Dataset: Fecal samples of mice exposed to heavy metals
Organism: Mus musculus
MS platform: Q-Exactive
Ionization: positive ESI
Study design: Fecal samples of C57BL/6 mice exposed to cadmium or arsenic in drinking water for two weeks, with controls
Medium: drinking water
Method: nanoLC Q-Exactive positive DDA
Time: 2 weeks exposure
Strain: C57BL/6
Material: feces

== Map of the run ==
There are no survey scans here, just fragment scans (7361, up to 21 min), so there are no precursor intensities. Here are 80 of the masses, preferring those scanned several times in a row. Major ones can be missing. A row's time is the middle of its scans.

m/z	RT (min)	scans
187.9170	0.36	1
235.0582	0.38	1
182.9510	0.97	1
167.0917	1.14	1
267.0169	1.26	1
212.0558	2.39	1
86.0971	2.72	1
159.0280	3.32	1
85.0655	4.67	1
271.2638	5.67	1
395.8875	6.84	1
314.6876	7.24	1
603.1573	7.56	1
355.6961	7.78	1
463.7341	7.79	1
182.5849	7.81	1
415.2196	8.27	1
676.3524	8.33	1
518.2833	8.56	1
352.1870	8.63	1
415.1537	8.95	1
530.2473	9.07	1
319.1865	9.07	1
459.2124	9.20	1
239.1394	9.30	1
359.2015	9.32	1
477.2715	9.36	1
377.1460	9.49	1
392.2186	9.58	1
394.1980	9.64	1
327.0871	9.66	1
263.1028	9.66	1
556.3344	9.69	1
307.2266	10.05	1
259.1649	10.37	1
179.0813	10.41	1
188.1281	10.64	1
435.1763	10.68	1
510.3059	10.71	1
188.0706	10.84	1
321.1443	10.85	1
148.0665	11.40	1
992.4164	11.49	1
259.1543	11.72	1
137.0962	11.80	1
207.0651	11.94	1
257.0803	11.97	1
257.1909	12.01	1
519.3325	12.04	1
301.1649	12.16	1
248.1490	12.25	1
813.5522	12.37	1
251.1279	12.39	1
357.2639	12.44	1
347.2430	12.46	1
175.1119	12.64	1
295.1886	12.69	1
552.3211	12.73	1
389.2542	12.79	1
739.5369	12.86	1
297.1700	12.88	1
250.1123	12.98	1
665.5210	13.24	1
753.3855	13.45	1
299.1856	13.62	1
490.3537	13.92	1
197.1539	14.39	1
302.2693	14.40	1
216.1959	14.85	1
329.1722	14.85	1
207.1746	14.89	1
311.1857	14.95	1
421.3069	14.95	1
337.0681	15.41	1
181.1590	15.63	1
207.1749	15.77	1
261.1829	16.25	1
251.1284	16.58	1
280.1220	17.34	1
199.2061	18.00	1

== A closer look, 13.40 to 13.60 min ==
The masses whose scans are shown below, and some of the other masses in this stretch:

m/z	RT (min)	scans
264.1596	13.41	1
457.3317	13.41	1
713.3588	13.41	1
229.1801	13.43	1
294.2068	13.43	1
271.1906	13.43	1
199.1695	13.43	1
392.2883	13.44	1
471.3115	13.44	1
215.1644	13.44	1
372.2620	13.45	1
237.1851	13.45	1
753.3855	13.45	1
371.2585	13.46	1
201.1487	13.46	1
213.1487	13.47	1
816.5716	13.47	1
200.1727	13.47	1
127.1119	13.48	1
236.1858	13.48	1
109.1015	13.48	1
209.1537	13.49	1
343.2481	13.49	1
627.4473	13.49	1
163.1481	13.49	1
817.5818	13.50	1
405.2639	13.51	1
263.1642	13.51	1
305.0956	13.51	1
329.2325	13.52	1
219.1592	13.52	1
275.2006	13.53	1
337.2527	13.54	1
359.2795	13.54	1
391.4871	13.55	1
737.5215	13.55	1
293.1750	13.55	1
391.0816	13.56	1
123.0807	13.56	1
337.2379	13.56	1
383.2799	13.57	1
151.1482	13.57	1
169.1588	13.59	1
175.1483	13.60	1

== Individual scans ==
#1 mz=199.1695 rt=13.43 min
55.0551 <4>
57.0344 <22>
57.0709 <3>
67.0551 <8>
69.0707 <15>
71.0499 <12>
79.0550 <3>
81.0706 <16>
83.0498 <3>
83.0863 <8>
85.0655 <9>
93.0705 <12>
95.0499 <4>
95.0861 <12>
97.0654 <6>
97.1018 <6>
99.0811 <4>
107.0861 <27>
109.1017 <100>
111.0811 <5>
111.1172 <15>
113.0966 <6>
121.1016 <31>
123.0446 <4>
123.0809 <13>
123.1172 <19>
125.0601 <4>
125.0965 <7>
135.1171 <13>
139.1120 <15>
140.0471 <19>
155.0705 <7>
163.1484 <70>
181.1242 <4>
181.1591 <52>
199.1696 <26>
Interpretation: Likely formula C12H22O2 ([M+H]+, ion C12H23O2+).
Peak assignments: 57.0344 C3H5O+; 67.0551 C5H7+; 69.0707 C5H9+; 71.0499 C4H7O+; 81.0706 C6H9+; 83.0863 C6H11+; 85.0655 C5H9O+; 93.0705 C7H9+; 95.0861 C7H11+; 97.0654 C6H9O+; 97.1018 C7H13+; 107.0861 C8H11+; 109.1017 C8H13+ loss of C4H10O2; 111.0811 C7H11O+ loss of C5H12O; 111.1172 C8H15+ loss of C4H8O2; 113.0966 C7H13O+ loss of C5H10O; 121.1016 C9H13+; 123.1172 C9H15+ loss of C3H8O2; 125.0965 C8H13O+ loss of C4H10O; 135.1171 C10H15+; 139.1120 C9H15O+ loss of C3H8O; 163.1484 C12H19+ loss of 2 H2O; 181.1591 C12H21O+ loss of H2O; 199.1696 C12H23O2+ (precursor)

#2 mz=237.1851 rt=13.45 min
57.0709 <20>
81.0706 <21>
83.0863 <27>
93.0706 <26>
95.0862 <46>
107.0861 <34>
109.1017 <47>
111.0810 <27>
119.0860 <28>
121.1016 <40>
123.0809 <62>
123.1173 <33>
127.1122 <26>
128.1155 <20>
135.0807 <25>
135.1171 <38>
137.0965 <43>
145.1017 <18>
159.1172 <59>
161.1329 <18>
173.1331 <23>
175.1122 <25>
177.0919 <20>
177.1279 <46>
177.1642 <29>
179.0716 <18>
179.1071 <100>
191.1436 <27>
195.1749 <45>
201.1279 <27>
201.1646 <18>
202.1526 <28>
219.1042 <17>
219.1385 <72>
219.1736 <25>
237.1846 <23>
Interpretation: Likely formula C15H24O2 ([M+H]+, ion C15H25O2+).
Peak assignments: 57.0709 C4H9+; 81.0706 C6H9+; 83.0863 C6H11+; 93.0706 C7H9+; 95.0862 C7H11+; 107.0861 C8H11+; 109.1017 C8H13+; 111.0810 C7H11O+; 119.0860 C9H11+; 121.1016 C9H13+; 123.0809 C8H11O+; 123.1173 C9H15+; 127.1122 C8H15O+; 135.0807 C9H11O+; 135.1171 C10H15+; 137.0965 C9H13O+; 159.1172 C12H15+; 161.1329 C12H17+ loss of C3H8O2; 173.1331 C13H17+; 175.1122 C12H15O+; 177.1279 C12H17O+ loss of C3H8O; 177.1642 C13H21+ loss of C2H4O2; 179.1071 C11H15O2+ loss of C4H10; 191.1436 C13H19O+ loss of C2H6O; 195.1749 C13H23O+ loss of C2H2O; 201.1646 C15H21+ loss of 2 H2O; 237.1846 C15H25O2+ (precursor)

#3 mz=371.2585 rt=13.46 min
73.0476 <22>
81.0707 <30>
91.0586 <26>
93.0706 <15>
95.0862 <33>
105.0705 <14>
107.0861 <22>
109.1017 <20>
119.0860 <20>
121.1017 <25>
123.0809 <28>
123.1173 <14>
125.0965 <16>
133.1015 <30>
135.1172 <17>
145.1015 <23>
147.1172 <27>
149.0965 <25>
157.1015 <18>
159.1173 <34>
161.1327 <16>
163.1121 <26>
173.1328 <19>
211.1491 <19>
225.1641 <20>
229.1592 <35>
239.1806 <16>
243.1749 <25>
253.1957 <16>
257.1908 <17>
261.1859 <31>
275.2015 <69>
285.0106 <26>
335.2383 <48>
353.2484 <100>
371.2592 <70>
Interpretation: The ion is C24H35O3+.
Peak assignments: 81.0707 C6H9+; 93.0706 C7H9+; 95.0862 C7H11+; 105.0705 C8H9+; 107.0861 C8H11+; 109.1017 C8H13+; 119.0860 C9H11+; 121.1017 C9H13+; 123.0809 C8H11O+; 123.1173 C9H15+; 125.0965 C8H13O+; 133.1015 C10H13+; 135.1172 C10H15+; 145.1015 C11H13+; 147.1172 C11H15+; 149.0965 C10H13O+; 157.1015 C12H13+; 159.1173 C12H15+; 161.1327 C12H17+; 163.1121 C11H15O+; 173.1328 C13H17+; 211.1491 C16H19+; 225.1641 C17H21+; 229.1592 C16H21O+; 239.1806 C18H23+; 243.1749 C17H23O+; 253.1957 C19H25+; 257.1908 C18H25O+; 261.1859 C17H25O2+; 275.2015 C18H27O2+ loss of C6H8O; 335.2383 C24H31O+ loss of 2 H2O; 353.2484 C24H33O2+ loss of H2O; 371.2592 C24H35O3+ (precursor)

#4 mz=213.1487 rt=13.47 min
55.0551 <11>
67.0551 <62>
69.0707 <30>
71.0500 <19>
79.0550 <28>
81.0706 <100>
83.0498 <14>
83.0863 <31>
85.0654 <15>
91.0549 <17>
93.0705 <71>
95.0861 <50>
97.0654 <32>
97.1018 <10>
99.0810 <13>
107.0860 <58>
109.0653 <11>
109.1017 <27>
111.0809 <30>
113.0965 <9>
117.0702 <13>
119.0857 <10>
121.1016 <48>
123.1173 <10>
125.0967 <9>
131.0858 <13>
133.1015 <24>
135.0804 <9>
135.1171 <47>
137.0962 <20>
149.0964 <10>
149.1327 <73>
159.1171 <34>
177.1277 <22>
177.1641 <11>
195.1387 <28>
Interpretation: The ion is C12H21O3+.
Peak assignments: 55.0551 C4H7+; 67.0551 C5H7+; 69.0707 C5H9+; 71.0500 C4H7O+; 79.0550 C6H7+; 81.0706 C6H9+; 83.0498 C5H7O+; 83.0863 C6H11+; 85.0654 C5H9O+; 91.0549 C7H7+; 93.0705 C7H9+; 95.0861 C7H11+; 97.0654 C6H9O+; 97.1018 C7H13+; 99.0810 C6H11O+; 107.0860 C8H11+; 109.0653 C7H9O+; 109.1017 C8H13+; 111.0809 C7H11O+; 113.0965 C7H13O+; 117.0702 C9H9+; 119.0857 C9H11+; 121.1016 C9H13+ loss of C3H8O3; 123.1173 C9H15+ loss of C3H6O3; 125.0967 C8H13O+ loss of C4H8O2; 131.0858 C10H11+; 133.1015 C10H13+; 135.0804 C9H11O+; 135.1171 C10H15+ loss of C2H6O3; 137.0962 C9H13O+ loss of C3H8O2; 149.0964 C10H13O+; 149.1327 C11H17+ loss of CH2O2 + H2O; 159.1171 C12H15+ loss of 3 H2O; 177.1277 C12H17O+ loss of 2 H2O; 195.1387 C12H19O2+ loss of H2O

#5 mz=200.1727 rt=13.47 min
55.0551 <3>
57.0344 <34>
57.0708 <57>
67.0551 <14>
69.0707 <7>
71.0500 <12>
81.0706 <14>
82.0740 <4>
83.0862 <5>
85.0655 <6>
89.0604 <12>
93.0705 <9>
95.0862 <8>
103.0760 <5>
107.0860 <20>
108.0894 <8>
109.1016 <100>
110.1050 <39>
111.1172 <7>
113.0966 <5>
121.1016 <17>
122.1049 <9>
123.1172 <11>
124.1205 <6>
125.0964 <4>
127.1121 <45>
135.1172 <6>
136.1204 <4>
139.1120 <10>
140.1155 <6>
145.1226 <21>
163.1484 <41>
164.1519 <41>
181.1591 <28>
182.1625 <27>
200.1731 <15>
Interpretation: The ion is C12H23O2+. What was isolated is the M+1 isotope of that ion.

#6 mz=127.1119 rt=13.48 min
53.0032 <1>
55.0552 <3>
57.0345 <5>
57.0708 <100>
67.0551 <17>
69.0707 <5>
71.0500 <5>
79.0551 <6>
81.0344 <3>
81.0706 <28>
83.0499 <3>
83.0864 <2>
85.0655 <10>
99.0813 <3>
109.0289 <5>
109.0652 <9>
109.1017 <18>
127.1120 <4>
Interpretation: The ion is C8H15O+. May be an in-source fragment.
Peak assignments: 57.0345 C3H5O+ loss of C5H10; 57.0708 C4H9+ loss of C4H6O; 67.0551 C5H7+ loss of C3H8O; 69.0707 C5H9+ loss of C3H6O; 71.0500 C4H7O+ loss of C4H8; 79.0551 C6H7+; 81.0706 C6H9+ loss of C2H6O; 85.0655 C5H9O+ loss of C3H6; 109.1017 C8H13+ loss of H2O; 127.1120 C8H15O+ (precursor)

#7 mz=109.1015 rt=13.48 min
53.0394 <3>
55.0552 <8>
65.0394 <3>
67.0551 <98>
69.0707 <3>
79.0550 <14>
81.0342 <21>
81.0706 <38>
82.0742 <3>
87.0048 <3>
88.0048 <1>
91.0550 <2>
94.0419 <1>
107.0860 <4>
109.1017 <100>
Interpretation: The ion is C8H13+.
Peak assignments: 55.0552 C4H7+ loss of C4H6; 67.0551 C5H7+ loss of C3H6; 79.0550 C6H7+ loss of C2H6; 81.0706 C6H9+ loss of C2H4; 109.1017 C8H13+ (precursor)

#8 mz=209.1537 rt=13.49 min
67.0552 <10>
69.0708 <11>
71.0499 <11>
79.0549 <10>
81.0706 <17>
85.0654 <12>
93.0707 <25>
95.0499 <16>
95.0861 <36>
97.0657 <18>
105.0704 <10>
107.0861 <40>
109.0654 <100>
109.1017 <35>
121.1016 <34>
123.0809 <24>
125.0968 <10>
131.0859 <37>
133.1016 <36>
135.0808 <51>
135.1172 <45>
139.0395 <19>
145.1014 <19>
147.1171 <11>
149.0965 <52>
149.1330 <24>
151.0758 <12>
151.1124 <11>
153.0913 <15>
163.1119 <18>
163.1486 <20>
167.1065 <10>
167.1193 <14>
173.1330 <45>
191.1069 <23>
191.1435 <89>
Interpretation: The ion is C13H21O2+.
Peak assignments: 67.0552 C5H7+; 69.0708 C5H9+; 71.0499 C4H7O+; 79.0549 C6H7+; 81.0706 C6H9+; 85.0654 C5H9O+; 93.0707 C7H9+; 95.0499 C6H7O+; 95.0861 C7H11+; 97.0657 C6H9O+; 105.0704 C8H9+; 107.0861 C8H11+; 109.0654 C7H9O+; 109.1017 C8H13+; 121.1016 C9H13+ loss of C4H8O2; 123.0809 C8H11O+ loss of C5H10O; 125.0968 C8H13O+ loss of C5H8O; 131.0859 C10H11+; 133.1016 C10H13+ loss of C3H8O2; 135.0808 C9H11O+ loss of C4H10O; 135.1172 C10H15+ loss of C3H6O2; 145.1014 C11H13+; 147.1171 C11H15+ loss of C2H6O2; 149.0965 C10H13O+ loss of C3H8O; 149.1330 C11H17+ loss of C2H4O2; 151.0758 C9H11O2+ loss of C4H10; 151.1124 C10H15O+ loss of C3H6O; 153.0913 C9H13O2+ loss of C4H8; 163.1119 C11H15O+ loss of C2H6O; 163.1486 C12H19+ loss of CH2O2; 167.1065 C10H15O2+ loss of C3H6; 173.1330 C13H17+ loss of 2 H2O; 191.1435 C13H19O+ loss of H2O

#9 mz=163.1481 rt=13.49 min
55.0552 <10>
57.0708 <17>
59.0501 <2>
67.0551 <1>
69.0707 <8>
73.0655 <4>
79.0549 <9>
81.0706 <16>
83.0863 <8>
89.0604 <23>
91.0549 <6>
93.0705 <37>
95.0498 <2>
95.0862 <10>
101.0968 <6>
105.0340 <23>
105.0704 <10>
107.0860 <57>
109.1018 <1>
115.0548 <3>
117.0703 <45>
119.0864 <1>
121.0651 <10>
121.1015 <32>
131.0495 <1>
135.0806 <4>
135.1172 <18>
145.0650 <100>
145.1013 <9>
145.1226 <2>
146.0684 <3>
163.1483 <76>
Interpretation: Ion formula probably C12H19+. This spectrum alone may not be enough to confirm it.
Peak assignments: 55.0552 C4H7+; 57.0708 C4H9+; 69.0707 C5H9+ loss of C7H10; 79.0549 C6H7+ loss of C6H12; 81.0706 C6H9+ loss of C6H10; 83.0863 C6H11+ loss of C6H8; 91.0549 C7H7+ loss of C5H12; 93.0705 C7H9+ loss of C5H10; 95.0862 C7H11+ loss of C5H8; 105.0704 C8H9+ loss of C4H10; 107.0860 C8H11+ loss of C4H8; 121.1015 C9H13+ loss of C3H6; 135.1172 C10H15+ loss of C2H4; 163.1483 C12H19+ (precursor)

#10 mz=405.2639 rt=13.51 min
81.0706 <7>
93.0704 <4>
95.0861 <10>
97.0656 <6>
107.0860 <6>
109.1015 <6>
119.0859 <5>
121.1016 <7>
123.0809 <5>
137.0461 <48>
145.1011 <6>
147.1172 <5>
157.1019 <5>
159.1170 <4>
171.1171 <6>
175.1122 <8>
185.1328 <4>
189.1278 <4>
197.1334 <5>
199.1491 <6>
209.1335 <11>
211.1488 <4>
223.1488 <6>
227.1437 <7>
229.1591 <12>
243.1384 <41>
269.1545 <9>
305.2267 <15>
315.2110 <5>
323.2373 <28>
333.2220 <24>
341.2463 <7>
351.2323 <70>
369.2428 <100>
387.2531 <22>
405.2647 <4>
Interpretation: Likely formula C24H36O5 ([M+H]+, ion C24H37O5+).
Possible structures (probability): 0.14 7beta-hydroxy-3,12-dioxo-5beta-cholan-24-oate, CC(CCC(=O)O)C1CCC2C3C(O)CC4CC(=O)CCC4(C)C3CC(=O)C12C as [M+H]+; 0.11 3alpha,12alpha-Dihydroxy-6-oxo-5beta-chol-7-en-24-oic Acid, CC(CCC(=O)O)C1CCC2C3=CC(=O)C4CC(O)CCC4(C)C3CC(O)C21C as [M+H]+; 0.04 CC(CCC(=O)O)C1CCC2C3C(O)CC4CC(O)CCC4(C)C3C(=O)C(O)C12C as [M+H-H2O]+; 0.03 CC12CCC(O)CC1CC(=O)C1(C)C2CC(=O)C2(C)C(CCCC(=O)O)CCC21 as [M+H]+; 0.68 not listed
Peak assignments: 81.0706 C6H9+; 93.0704 C7H9+; 95.0861 C7H11+; 97.0656 C6H9O+; 107.0860 C8H11+; 109.1015 C8H13+; 119.0859 C9H11+; 121.1016 C9H13+; 123.0809 C8H11O+; 145.1011 C11H13+; 147.1172 C11H15+; 157.1019 C12H13+; 159.1170 C12H15+; 171.1171 C13H15+; 175.1122 C12H15O+; 185.1328 C14H17+; 189.1278 C13H17O+; 197.1334 C15H17+; 199.1491 C15H19+; 209.1335 C16H17+; 211.1488 C16H19+; 227.1437 C16H19O+; 229.1591 C16H21O+; 243.1384 C16H19O2+; 305.2267 C23H29+; 315.2110 C24H27+; 323.2373 C23H31O+; 333.2220 C24H29O+; 351.2323 C24H31O2+ loss of 3 H2O; 369.2428 C24H33O3+ loss of 2 H2O; 387.2531 C24H35O4+ loss of H2O; 405.2647 C24H37O5+ (precursor)

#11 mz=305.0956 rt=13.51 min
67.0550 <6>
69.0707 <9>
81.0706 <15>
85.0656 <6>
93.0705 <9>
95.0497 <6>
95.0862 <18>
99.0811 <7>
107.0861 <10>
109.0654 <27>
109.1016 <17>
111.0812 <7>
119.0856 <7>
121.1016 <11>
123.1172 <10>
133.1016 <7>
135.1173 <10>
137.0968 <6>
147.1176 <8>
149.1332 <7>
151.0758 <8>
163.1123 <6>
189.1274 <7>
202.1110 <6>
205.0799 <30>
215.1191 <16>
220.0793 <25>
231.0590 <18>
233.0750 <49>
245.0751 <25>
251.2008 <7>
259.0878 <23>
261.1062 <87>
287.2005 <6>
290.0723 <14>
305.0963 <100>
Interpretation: Likely formula C15H16N2O3S ([M+H]+, ion C15H17N2O3S+).
Peak assignments: 67.0550 C5H7+; 69.0707 C5H9+; 81.0706 C6H9+; 85.0656 C5H9O+; 93.0705 C7H9+; 95.0497 C6H7O+; 95.0862 C7H11+; 99.0811 C6H11O+; 107.0861 C8H11+; 109.0654 C7H9O+; 109.1016 C8H13+; 111.0812 C7H11O+; 119.0856 C9H11+; 121.1016 C9H13+; 133.1016 C10H13+; 137.0968 C9H13O+; 147.1176 C11H15+; 151.0758 C9H11O2+; 163.1123 C11H15O+; 189.1274 C13H17O+; 205.0799 C11H13N2S+; 215.1191 C13H15N2O+ loss of C2H2O2S; 220.0793 C12H14NOS+ loss of C3H3NO2; 231.0590 C12H11N2OS+ loss of C3H6O2; 233.0750 C12H13N2OS+ loss of C3H4O2; 245.0751 C13H13N2OS+ loss of C2H4O2; 261.1062 C14H17N2OS+ loss of CO2; 290.0723 C14H14N2O3S+•; 305.0963 C15H17N2O3S+ (precursor)

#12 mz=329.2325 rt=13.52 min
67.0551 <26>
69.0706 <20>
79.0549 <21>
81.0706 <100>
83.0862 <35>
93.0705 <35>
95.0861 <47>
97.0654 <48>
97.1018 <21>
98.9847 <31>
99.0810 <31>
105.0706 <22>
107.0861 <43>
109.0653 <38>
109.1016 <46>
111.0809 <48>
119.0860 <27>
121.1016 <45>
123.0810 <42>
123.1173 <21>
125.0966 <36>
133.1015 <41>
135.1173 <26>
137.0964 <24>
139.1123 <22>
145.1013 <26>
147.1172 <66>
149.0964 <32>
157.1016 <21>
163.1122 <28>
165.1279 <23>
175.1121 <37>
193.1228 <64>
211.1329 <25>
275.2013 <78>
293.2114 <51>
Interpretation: The ion is C18H33O5+.
Peak assignments: 67.0551 C5H7+; 69.0706 C5H9+; 79.0549 C6H7+; 81.0706 C6H9+; 83.0862 C6H11+; 93.0705 C7H9+; 95.0861 C7H11+; 97.0654 C6H9O+; 97.1018 C7H13+; 99.0810 C6H11O+; 105.0706 C8H9+; 107.0861 C8H11+; 109.0653 C7H9O+; 109.1016 C8H13+; 111.0809 C7H11O+; 119.0860 C9H11+; 121.1016 C9H13+; 123.0810 C8H11O+; 123.1173 C9H15+; 125.0966 C8H13O+; 133.1015 C10H13+; 135.1173 C10H15+; 137.0964 C9H13O+; 139.1123 C9H15O+; 145.1013 C11H13+; 147.1172 C11H15+; 149.0964 C10H13O+; 157.1016 C12H13+; 163.1122 C11H15O+; 165.1279 C11H17O+; 175.1121 C12H15O+; 211.1329 C12H19O3+; 275.2013 C18H27O2+ loss of 3 H2O; 293.2114 C18H29O3+ loss of 2 H2O

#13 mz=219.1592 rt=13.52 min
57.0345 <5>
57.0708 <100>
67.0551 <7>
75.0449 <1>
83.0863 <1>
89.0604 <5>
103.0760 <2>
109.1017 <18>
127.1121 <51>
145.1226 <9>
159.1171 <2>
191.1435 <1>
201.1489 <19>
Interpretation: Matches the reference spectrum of MG 8:0: C11H22O4, ion [M+H]+.
Peak assignments: 57.0345 C3H5O+; 57.0708 C4H9+; 67.0551 C5H7+; 75.0449 C3H7O2+; 83.0863 C6H11+; 89.0604 C4H9O2+; 103.0760 C5H11O2+; 109.1017 C8H13+; 127.1121 C8H15O+ loss of C3H8O3; 145.1226 C8H17O2+ loss of C3H6O2; 201.1489 C11H21O3+ loss of H2O

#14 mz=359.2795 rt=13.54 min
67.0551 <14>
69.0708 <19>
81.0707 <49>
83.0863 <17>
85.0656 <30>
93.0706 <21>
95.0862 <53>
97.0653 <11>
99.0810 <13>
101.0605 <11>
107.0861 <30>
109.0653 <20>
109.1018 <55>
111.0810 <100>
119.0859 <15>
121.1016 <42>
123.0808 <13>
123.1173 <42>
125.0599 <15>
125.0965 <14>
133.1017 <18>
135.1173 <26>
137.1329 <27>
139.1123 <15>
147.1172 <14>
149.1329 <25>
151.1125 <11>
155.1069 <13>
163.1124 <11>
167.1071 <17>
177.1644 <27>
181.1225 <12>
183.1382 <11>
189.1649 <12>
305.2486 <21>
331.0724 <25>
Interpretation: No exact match. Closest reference: FA 18:1;O2 ([M+H]+ 315.2530), shifted by +44.0262 (+C2H4O). So [M+H]+ of C20H38O5. The scaffold is a hypothesis.
Peak assignments: 67.0551 C5H7+; 69.0708 C5H9+; 81.0707 C6H9+; 83.0863 C6H11+; 85.0656 C5H9O+; 93.0706 C7H9+; 95.0862 C7H11+; 97.0653 C6H9O+; 99.0810 C6H11O+; 107.0861 C8H11+; 109.1018 C8H13+; 111.0810 C7H11O+; 119.0859 C9H11+; 121.1016 C9H13+; 123.0808 C8H11O+; 123.1173 C9H15+; 125.0965 C8H13O+; 135.1173 C10H15+; 137.1329 C10H17+; 139.1123 C9H15O+; 147.1172 C11H15+; 149.1329 C11H17+; 151.1125 C10H15O+; 155.1069 C9H15O2+; 163.1124 C11H15O+; 183.1382 C11H19O2+; 305.2486 C20H33O2+ loss of 3 H2O

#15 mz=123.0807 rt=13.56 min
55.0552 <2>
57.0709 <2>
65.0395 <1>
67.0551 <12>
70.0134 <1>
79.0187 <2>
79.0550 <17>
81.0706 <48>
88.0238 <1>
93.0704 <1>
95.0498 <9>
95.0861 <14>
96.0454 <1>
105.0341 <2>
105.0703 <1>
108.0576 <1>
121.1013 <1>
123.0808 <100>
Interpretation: The ion is C8H11O+.
Peak assignments: 55.0552 C4H7+ loss of C4H4O; 57.0709 C4H9+ loss of C4H2O; 67.0551 C5H7+ loss of C3H4O; 79.0550 C6H7+ loss of C2H4O; 81.0706 C6H9+ loss of C2H2O; 95.0498 C6H7O+ loss of C2H4; 95.0861 C7H11+ loss of CO; 123.0808 C8H11O+ (precursor)

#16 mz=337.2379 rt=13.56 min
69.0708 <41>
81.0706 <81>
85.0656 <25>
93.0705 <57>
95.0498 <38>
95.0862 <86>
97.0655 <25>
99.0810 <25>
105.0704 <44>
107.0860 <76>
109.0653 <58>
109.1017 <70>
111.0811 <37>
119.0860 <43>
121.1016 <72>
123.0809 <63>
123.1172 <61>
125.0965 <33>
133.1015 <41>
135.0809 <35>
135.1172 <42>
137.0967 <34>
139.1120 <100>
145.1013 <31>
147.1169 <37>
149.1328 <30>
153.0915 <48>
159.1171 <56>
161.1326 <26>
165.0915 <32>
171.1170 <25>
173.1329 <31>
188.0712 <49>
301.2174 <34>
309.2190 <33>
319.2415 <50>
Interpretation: The ion is C20H33O4+.
Peak assignments: 69.0708 C5H9+; 81.0706 C6H9+; 85.0656 C5H9O+; 93.0705 C7H9+; 95.0498 C6H7O+; 95.0862 C7H11+; 97.0655 C6H9O+; 99.0810 C6H11O+; 105.0704 C8H9+; 107.0860 C8H11+; 109.0653 C7H9O+; 109.1017 C8H13+; 111.0811 C7H11O+; 119.0860 C9H11+; 121.1016 C9H13+; 123.0809 C8H11O+; 123.1172 C9H15+; 125.0965 C8H13O+; 133.1015 C10H13+; 135.0809 C9H11O+; 135.1172 C10H15+; 137.0967 C9H13O+; 139.1120 C9H15O+; 145.1013 C11H13+; 147.1169 C11H15+; 149.1328 C11H17+; 153.0915 C9H13O2+; 159.1171 C12H15+; 161.1326 C12H17+; 165.0915 C10H13O2+; 171.1170 C13H15+; 173.1329 C13H17+; 301.2174 C20H29O2+ loss of 2 H2O

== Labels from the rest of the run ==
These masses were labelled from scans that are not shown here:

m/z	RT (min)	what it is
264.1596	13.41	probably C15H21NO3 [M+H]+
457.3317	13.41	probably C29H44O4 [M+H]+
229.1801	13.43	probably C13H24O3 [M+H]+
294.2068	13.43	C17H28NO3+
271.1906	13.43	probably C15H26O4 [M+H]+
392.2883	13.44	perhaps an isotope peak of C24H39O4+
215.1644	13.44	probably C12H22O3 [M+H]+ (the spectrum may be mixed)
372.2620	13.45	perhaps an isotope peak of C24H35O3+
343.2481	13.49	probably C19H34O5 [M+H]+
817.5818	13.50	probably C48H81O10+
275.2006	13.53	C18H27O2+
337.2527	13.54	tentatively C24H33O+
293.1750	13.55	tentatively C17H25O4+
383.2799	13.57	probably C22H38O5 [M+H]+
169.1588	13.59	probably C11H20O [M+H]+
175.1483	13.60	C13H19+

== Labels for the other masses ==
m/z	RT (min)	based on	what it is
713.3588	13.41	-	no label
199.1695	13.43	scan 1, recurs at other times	probably C12H22O2 [M+H]+ (perhaps background, or a peak's tail)
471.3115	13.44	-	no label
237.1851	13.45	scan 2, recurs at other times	probably C15H24O2 [M+H]+ (perhaps background, or a peak's tail)
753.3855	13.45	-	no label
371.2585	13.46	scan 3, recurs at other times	C24H35O3+ (perhaps background, or a peak's tail)
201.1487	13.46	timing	probably [M+H-H2O]+ of the molecule that gives 219.1592 (putatively MG 8:0)
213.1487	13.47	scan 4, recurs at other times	C12H21O3+ (perhaps background, or a peak's tail)
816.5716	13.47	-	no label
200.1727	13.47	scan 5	perhaps an isotope peak of C12H23O2+
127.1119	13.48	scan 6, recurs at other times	C8H15O+ (perhaps background, or a peak's tail)
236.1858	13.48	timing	probably [M+NH4]+ of the molecule that gives 219.1592 (putatively MG 8:0)
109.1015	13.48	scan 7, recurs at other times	C8H13+ (perhaps background, or a peak's tail)
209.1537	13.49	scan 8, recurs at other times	C13H21O2+ (perhaps background, or a peak's tail)
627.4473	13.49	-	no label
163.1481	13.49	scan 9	tentatively C12H19+
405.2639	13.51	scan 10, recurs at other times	probably C24H36O5 [M+H]+ (perhaps background, or a peak's tail)
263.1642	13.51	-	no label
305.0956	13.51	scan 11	probably C15H16N2O3S [M+H]+
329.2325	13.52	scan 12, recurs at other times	C18H33O5+ (perhaps background, or a peak's tail)
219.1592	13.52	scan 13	putatively MG 8:0, C11H22O4 [M+H]+
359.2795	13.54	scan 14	probably C20H38O5 [M+H]+
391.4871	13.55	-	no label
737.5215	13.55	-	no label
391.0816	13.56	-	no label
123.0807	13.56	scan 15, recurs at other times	C8H11O+ (perhaps background, or a peak's tail)
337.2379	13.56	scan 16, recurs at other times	C20H33O4+ (perhaps background, or a peak's tail)
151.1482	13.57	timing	probably [M+H-H2O]+ of the molecule that gives 169.1588 (C11H20O)

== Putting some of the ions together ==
- At 13.52 min, 3 masses probably come from one molecule, putatively MG 8:0 (C11H22O4): 219.1592 [M+H]+, 236.1858 [M+NH4]+ and 201.1487 [M+H-H2O]+.
- At 13.59 min, 2 masses probably come from one molecule, C11H20O: 169.1588 [M+H]+ and 151.1482 [M+H-H2O]+.